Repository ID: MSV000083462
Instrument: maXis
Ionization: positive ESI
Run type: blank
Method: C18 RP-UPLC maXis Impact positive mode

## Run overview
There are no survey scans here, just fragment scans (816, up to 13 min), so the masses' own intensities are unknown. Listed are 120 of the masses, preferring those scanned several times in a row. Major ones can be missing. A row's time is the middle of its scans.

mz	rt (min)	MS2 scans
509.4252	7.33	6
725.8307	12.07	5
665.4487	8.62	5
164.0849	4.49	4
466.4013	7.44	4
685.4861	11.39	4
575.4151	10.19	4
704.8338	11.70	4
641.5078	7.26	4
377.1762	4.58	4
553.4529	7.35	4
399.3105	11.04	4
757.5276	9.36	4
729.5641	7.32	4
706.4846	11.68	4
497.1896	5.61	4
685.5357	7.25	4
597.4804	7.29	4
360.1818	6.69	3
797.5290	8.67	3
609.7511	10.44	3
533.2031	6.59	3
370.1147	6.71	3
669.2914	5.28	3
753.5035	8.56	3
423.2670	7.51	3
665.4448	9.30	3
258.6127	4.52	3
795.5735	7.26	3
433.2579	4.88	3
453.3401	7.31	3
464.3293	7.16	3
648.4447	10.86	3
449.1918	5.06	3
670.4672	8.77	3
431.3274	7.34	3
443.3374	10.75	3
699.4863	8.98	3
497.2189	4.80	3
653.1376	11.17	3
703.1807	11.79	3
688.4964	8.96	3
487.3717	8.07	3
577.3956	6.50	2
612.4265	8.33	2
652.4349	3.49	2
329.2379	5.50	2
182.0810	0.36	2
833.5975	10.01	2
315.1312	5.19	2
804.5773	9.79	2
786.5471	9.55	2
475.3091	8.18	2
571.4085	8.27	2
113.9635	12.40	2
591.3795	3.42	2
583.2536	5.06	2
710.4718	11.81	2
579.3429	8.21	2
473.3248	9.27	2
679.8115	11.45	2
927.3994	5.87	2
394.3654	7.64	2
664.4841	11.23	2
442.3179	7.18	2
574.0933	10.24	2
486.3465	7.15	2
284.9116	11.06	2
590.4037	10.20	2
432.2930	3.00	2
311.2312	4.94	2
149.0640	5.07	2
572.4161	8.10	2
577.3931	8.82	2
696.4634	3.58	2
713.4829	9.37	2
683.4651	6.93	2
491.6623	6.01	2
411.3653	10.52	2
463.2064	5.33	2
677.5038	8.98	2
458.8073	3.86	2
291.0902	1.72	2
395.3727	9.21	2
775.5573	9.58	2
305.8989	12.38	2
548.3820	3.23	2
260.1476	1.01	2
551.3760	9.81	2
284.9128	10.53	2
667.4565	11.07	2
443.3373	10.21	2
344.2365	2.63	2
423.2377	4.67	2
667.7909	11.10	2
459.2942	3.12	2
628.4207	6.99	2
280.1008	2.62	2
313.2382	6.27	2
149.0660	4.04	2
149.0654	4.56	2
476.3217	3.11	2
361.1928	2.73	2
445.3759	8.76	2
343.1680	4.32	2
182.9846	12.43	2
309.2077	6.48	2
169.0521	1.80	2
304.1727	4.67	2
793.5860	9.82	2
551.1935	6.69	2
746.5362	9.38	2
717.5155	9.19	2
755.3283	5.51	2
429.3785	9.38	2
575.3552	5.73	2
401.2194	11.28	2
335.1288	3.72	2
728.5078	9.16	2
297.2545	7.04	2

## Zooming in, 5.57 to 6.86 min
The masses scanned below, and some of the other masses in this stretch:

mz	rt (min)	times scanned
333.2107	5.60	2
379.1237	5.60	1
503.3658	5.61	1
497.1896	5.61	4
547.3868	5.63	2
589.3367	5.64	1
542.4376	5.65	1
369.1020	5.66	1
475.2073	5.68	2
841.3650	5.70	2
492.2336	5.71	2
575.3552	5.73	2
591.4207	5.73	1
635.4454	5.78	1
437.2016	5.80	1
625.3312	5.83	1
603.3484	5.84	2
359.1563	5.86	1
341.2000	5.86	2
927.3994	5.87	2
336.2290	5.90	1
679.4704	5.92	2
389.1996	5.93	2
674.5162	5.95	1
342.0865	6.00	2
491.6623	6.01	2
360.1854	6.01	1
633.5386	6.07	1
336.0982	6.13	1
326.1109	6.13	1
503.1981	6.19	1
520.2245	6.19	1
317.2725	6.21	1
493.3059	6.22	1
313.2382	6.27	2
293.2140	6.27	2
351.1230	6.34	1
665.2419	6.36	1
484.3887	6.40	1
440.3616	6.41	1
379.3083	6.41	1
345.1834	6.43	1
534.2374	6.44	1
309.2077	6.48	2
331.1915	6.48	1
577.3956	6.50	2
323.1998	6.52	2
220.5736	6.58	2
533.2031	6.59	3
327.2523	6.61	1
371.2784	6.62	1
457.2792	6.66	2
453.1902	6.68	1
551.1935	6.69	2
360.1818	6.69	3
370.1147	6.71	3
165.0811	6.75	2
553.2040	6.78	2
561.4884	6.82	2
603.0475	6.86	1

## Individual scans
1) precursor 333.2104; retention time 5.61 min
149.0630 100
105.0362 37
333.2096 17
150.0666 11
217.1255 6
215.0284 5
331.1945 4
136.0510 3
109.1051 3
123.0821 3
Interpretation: Best ion formula, uncertain: C20H29O4+. A better scan would help confirm this. Much of the strong signal is not assigned to this ion.

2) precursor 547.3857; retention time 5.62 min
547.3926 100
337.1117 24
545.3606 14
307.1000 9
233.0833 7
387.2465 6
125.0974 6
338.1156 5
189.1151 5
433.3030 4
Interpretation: Not annotated.

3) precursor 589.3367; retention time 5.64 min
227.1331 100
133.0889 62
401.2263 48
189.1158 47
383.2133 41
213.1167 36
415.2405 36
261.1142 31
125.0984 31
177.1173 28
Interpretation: Not annotated.

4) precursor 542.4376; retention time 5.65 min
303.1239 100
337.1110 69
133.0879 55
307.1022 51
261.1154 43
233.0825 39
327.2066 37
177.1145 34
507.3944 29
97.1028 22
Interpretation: By mass alone: 97.1028 C7H13+.

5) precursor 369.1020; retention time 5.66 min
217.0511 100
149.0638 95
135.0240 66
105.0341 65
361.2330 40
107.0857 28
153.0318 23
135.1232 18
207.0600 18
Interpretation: Ranked ion formulas (unconfirmed): C18H17N4O3S+ 0.23.

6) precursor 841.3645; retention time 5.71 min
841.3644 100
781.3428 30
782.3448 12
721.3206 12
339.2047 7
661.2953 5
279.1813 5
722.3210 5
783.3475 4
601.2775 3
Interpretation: Precursor loses C2H4O2 to 781.3428, C6H12O6 to 661.2953.

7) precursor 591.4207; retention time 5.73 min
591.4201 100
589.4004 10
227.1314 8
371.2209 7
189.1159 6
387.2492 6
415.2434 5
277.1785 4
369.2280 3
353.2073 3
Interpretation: No confident match or formula.

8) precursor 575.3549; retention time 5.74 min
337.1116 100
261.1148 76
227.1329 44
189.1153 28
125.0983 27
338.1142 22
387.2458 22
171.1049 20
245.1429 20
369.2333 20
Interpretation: No confident match or formula.

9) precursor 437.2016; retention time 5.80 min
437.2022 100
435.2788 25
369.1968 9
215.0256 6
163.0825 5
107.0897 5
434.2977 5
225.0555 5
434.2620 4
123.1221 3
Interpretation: Best ion formula, uncertain: C23H30N2NaO5+. Another ion of the same compound would help confirm this.

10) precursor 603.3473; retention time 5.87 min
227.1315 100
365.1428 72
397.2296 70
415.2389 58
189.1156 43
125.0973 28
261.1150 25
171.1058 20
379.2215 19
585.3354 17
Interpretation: Precursor loses H2O to 585.3354.

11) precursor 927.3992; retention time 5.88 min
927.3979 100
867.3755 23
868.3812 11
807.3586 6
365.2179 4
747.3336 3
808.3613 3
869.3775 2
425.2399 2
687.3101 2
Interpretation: Precursor loses C2H4O2 to 867.3755, C6H12O6 to 747.3336.

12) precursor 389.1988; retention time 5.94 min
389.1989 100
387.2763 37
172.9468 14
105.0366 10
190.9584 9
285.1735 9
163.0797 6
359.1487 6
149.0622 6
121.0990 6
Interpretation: Best ion formula, uncertain: C20H30NaO6+. A better scan would help confirm this.

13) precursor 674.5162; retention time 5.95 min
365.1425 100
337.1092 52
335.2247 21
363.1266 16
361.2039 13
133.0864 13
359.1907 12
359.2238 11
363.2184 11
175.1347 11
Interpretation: Ranked ion formulas (unconfirmed): C37H73NO7P+ 0.25.

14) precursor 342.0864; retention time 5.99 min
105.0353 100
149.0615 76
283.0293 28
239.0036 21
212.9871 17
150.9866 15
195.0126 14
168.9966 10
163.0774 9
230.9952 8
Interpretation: Ranked ion formulas (unconfirmed): C10H21N3O6PS+ 0.27.

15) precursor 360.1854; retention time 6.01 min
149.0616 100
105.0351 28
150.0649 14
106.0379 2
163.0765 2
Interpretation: Best ion formula, uncertain: C20H26NO5+. Confidence 0.53.
Annotated peaks: 105.0351 C7H5O+ | 149.0616 C9H9O2+

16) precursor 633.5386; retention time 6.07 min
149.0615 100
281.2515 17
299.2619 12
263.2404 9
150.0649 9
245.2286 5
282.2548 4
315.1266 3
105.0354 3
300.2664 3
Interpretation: Best ion formula, uncertain: C36H73O8+. A better scan would help confirm this. Confidence 0.75.
Annotated peaks: 149.0615 C9H9O2+ | 245.2286 C18H29+ | 263.2404 C18H31O+ | 299.2619 C18H35O3+

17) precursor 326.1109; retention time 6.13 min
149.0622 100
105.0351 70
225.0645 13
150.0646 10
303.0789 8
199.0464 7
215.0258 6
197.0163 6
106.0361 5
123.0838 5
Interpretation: Ranked ion formulas (unconfirmed): C15H15F3N3O2+ 0.46.

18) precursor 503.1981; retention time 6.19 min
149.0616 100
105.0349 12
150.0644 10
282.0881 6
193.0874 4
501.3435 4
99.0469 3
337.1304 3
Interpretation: C26H31O10+; most likely C26H30O10 as [M+H]+. No structure assigned. A better scan would help confirm this. Confidence 0.86.
Annotated peaks: 105.0349 C7H5O+ | 149.0616 C9H9O2+
Candidates for C26H30O10 [M+H]+, with the chance of each: 0.18 O=C(CCC(=O)OCCOCCOC(=O)c1ccccc1)OCCOCCOC(=O)c1ccccc1 (in silico) | 0.82 other

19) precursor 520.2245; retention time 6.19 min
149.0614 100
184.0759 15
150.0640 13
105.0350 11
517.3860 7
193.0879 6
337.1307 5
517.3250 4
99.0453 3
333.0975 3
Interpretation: Appears at about the same time as scan 18, and the two masses fit one molecule, C26H30O10, as [M+H]+ there and [M+NH4]+ here. That would make the ion C26H34NO10+.
Annotated peaks: 105.0350 C7H5O+ | 149.0614 C9H9O2+ | 184.0759 C12H10NO+ | 193.0879 C11H13O3+ | 337.1307 C17H21O7+
Candidates for C26H30O10 [M+NH4]+, with the chance of each: 0.19 O=C(CCC(=O)OCCOCCOC(=O)c1ccccc1)OCCOCCOC(=O)c1ccccc1 (in silico) | 0.81 other

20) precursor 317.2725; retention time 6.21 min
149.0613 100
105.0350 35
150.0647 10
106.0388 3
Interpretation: Composition C18H37O4+; not identified further. A better scan would help confirm this. Much of the strong signal is not assigned to this ion.

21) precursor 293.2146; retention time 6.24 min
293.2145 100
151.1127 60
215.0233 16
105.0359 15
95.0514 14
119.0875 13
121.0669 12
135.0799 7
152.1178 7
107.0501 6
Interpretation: Composition C18H29O3+; not identified further. Confidence 1.00.
Annotated peaks: 107.0501 C7H7O+ | 119.0875 C9H11+ | 121.0669 C8H9O+ | 135.0799 C9H11O+ | 151.1127 C10H15O+ | 293.2145 C18H29O3+ precursor

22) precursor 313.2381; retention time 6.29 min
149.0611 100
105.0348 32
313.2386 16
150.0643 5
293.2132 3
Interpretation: Best ion formula, uncertain: C18H33O4+. The call may need more than this one scan. Confidence 0.56.
Annotated peaks: 105.0348 C7H5O+ | 149.0611 C9H9O2+ | 313.2386 C18H33O4+ precursor

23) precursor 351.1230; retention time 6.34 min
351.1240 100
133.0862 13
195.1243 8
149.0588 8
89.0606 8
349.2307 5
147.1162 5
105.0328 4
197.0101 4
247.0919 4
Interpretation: Composition C21H19O5+; not identified further. A better scan would help confirm this.

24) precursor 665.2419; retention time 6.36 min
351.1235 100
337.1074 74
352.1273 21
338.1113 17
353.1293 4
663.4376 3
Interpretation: Ranked ion formulas (unconfirmed): C32H41O15+ 0.39.

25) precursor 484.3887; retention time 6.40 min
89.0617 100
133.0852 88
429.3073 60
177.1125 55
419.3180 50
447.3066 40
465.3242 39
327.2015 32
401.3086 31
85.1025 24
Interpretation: C24H54NO8+; most likely C24H50O8 as [M+NH4]+. No structure assigned. A better scan would help confirm this. Confidence 0.70.
Annotated peaks: 85.1025 C6H13+ | 89.0617 C4H9O2+ | 133.0852 C6H13O3+ | 177.1125 C8H17O4+ | 327.2015 C14H31O8+
Candidates for C24H50O8 [M+NH4]+, with the chance of each: 0.29 CCCCCCCCCCOCCOCCOCCOCCOCCOCCOCCO | 0.71 other

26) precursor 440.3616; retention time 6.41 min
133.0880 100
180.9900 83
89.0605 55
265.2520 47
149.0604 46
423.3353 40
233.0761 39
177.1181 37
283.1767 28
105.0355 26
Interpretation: Best ion formula, uncertain: C22H50NO7+. A better scan would help confirm this. Confidence 0.76.
Annotated peaks: 89.0605 C4H9O2+ | 105.0355 C7H5O+ | 149.0604 C9H9O2+ | 283.1767 C12H27O7+ | 423.3353 C22H47O7+ (NH3 lost)

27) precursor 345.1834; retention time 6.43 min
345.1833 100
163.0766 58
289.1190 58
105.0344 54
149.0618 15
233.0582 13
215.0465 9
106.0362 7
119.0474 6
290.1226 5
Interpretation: Best ion formula, uncertain: C15H31NaO5P+. Confidence 0.74. Class: Organic phosphonic acids and derivatives. A better scan would help confirm this.
Annotated peaks: 105.0344 C7H5O+ | 149.0618 C9H9O2+ | 163.0766 C10H11O2+ | 215.0465 C7H13NaO4P+ | 233.0582 C7H15NaO5P+ | 289.1190 C11H23NaO5P+ (C4H8 lost) | 345.1833 C15H31NaO5P+ precursor
Candidates for C15H31O5P [M+Na]+, with the chance of each: 0.29 butyl 3-dibutoxyphosphorylpropanoate, CCCCOC(=O)CCP(=O)(OCCCC)OCCCC | 0.04 butyl 2-dibutoxyphosphorylpropanoate, CCCCOC(=O)C(C)P(=O)(OCCCC)OCCCC | 0.67 other

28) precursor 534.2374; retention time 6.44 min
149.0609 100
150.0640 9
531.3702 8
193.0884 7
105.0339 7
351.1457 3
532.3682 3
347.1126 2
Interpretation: C27H36NO10+; most likely C27H32O10 as [M+NH4]+. No structure assigned. Confidence 0.86. Class: Benzene and substituted derivatives. A better scan would help confirm this.
Annotated peaks: 105.0339 C7H5O+ | 149.0609 C9H9O2+
Candidates for C27H32O10 [M+NH4]+, with the chance of each: 0.13 O=C(CCCC(=O)OCCOCCOC(=O)c1ccccc1)OCCOCCOC(=O)c1ccccc1 (in silico) | 0.03 CC(CC(=O)OCCOCCOC(=O)c1ccccc1)C(=O)OCCOCCOC(=O)c1ccccc1 (in silico) | 0.84 other

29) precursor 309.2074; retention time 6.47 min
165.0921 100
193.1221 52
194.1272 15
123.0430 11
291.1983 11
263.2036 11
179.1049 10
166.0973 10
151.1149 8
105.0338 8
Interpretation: Composition C18H29O4+; not identified further. Confidence 1.00.
Annotated peaks: 105.0338 C7H5O+ | 123.0430 C7H7O2+ | 165.0921 C10H13O2+ | 179.1049 C11H15O2+ | 193.1221 C12H17O2+ | 263.2036 C17H27O2+ (CH2O2 lost) | 291.1983 C18H27O3+ (H2O lost)

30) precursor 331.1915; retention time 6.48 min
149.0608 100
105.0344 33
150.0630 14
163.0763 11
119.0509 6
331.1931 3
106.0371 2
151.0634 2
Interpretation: Tentatively 2-(2-heptoxyethoxy)ethyl benzoate, CCCCCCCOCCOCCOC(=O)c1ccccc1 (C18H28O4, [M+Na]+). Confidence 0.58.
Annotated peaks: 105.0344 C7H5O+ | 119.0509 C8H7O+ | 149.0608 C9H9O2+ | 163.0763 C10H11O2+
Candidates for C18H28O4 [M+Na]+, with the chance of each: 0.58 2-(2-heptoxyethoxy)ethyl benzoate, CCCCCCCOCCOCCOC(=O)c1ccccc1 | 0.42 other

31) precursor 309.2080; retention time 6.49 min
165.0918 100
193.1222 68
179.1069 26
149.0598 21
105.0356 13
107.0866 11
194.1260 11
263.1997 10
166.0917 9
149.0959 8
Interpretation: Comes out with scan 30, and together they fit one molecule, C18H28O4, as [M+Na]+ there and [M+H]+ here. So this ion is probably C18H29O4+.
Annotated peaks: 107.0866 C8H11+ | 149.0598 C9H9O2+ | 149.0959 C10H13O+ | 165.0918 C10H13O2+ | 179.1069 C11H15O2+ | 193.1222 C12H17O2+ | 263.1997 C17H27O2+ (CH2O2 lost)

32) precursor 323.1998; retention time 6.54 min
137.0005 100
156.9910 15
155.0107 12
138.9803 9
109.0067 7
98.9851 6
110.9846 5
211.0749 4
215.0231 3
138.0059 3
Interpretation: C15H32O5P+; most likely C15H31O5P as [M+H]+. No structure assigned. Confidence 0.71. Class: Organic phosphonic acids and derivatives.
Annotated peaks: 98.9851 H4O4P+ | 109.0067 C2H6O3P+ | 110.9846 CH4O4P+ | 137.0005 C3H6O4P+ | 138.9803 C2H4O5P+ | 155.0107 C3H8O5P+
Candidates for C15H31O5P [M+H]+, with the chance of each: 0.35 butyl 3-dibutoxyphosphorylpropanoate, CCCCOC(=O)CCP(=O)(OCCCC)OCCCC | 0.07 butyl 2-dibutoxyphosphorylpropanoate, CCCCOC(=O)C(C)P(=O)(OCCCC)OCCCC | 0.58 other

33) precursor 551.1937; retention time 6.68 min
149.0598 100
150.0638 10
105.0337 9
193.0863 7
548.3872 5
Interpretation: C30H31O10+; most likely C30H30O10 as [M+H]+. No structure assigned. Confidence 0.97.
Annotated peaks: 105.0337 C7H5O+ | 149.0598 C9H9O2+ | 193.0863 C11H13O3+
Candidates for C30H30O10 [M+H]+, with the chance of each: 0.22 O=C(OCCOCCOC(=O)c1ccccc1C(=O)OCCOCCOC(=O)c1ccccc1)c1ccccc1 (in silico) | 0.78 other

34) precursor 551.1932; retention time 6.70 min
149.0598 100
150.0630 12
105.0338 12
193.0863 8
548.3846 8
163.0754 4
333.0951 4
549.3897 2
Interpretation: C30H31O10+; most likely C30H30O10 as [M+H]+. No structure assigned. Confidence 0.97. Class: Benzene and substituted derivatives.
Annotated peaks: 105.0338 C7H5O+ | 149.0598 C9H9O2+ | 163.0754 C10H11O2+ | 193.0863 C11H13O3+
Candidates for C30H30O10 [M+H]+, with the chance of each: 0.22 O=C(OCCOCCOC(=O)c1ccccc1C(=O)OCCOCCOC(=O)c1ccccc1)c1ccccc1 (in silico) | 0.78 other

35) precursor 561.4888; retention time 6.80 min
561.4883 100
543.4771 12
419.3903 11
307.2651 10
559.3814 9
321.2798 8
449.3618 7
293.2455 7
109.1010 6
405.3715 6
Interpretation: Composition C36H65O4+; not identified further. Confidence 1.00.
Annotated peaks: 109.1010 C8H13+ | 293.2455 C19H33O2+ | 307.2651 C20H35O2+ | 321.2798 C21H37O2+ | 405.3715 C27H49O2+ | 419.3903 C28H51O2+ | 449.3618 C28H49O4+ | 543.4771 C36H63O3+ (H2O lost) | 561.4883 C36H65O4+ precursor

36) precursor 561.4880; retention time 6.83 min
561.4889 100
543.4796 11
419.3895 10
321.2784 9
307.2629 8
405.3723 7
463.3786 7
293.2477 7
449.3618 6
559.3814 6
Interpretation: Composition C36H65O4+; not identified further. Confidence 1.00. Class: Fatty Acyls.
Annotated peaks: 293.2477 C19H33O2+ | 307.2629 C20H35O2+ | 321.2784 C21H37O2+ | 405.3723 C27H49O2+ | 419.3895 C28H51O2+ | 449.3618 C28H49O4+ | 463.3786 C29H51O4+ (C7H14 lost) | 543.4796 C36H63O3+ (H2O lost) | 561.4889 C36H65O4+ precursor

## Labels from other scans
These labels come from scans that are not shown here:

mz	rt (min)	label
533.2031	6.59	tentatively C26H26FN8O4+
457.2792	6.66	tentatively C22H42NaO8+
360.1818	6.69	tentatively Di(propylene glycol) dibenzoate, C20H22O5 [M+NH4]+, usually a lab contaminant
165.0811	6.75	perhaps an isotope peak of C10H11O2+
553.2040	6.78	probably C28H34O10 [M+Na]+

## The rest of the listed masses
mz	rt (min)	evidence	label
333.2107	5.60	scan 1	tentatively C20H29O4+ (the spectrum may be mixed)
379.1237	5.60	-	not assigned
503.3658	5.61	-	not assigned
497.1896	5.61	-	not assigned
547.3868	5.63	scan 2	not assigned
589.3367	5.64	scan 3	not assigned
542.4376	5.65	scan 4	not assigned
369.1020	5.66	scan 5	not assigned
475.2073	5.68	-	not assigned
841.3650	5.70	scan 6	not assigned
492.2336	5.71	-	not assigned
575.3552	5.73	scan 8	not assigned
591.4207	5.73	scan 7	not assigned
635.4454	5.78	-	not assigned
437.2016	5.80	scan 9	tentatively C23H30N2NaO5+
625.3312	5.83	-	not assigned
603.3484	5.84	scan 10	not assigned
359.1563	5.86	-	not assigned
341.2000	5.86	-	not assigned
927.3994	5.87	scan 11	not assigned
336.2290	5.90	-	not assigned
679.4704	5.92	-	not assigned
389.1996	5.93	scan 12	tentatively C20H30NaO6+
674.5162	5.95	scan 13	not assigned
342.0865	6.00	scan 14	not assigned
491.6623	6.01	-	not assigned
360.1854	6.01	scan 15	tentatively C20H26NO5+
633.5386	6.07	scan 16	tentatively C36H73O8+
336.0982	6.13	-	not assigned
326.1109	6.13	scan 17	not assigned
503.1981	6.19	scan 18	probably C26H30O10 [M+H]+
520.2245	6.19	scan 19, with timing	probably [M+NH4]+ of the molecule that gives 503.1981 (C26H30O10)
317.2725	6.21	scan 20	probably C18H37O4+ (the spectrum may be mixed)
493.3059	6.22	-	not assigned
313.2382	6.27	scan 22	tentatively C18H33O4+
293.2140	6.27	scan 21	C18H29O3+
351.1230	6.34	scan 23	probably C21H19O5+
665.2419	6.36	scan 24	not assigned
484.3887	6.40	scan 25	probably C24H50O8 [M+NH4]+
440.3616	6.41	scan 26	tentatively C22H50NO7+
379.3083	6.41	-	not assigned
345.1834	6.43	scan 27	tentatively C15H31NaO5P+
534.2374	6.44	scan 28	probably C27H32O10 [M+NH4]+
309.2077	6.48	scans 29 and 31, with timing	probably [M+H]+ of the molecule that gives 331.1915 (tentatively 2-(2-heptoxyethoxy)ethyl benzoate), usually a lab contaminant
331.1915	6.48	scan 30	tentatively 2-(2-heptoxyethoxy)ethyl benzoate, C18H28O4 [M+Na]+, usually a lab contaminant
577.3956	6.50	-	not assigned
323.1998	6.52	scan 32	probably C15H31O5P [M+H]+
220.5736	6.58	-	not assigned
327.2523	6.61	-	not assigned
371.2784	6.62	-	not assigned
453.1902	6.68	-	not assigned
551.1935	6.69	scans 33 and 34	probably C30H30O10 [M+H]+
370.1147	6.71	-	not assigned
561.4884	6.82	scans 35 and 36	C36H65O4+
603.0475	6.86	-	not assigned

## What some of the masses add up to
- At 6.19 min, 2 masses probably come from one molecule, C26H30O10: 503.1981 [M+H]+ and 520.2245 [M+NH4]+.
- At 6.48 min, 2 masses probably come from one molecule, tentatively 2-(2-heptoxyethoxy)ethyl benzoate (C18H28O4), usually a lab contaminant: 331.1915 [M+Na]+ and 309.2077 [M+H]+.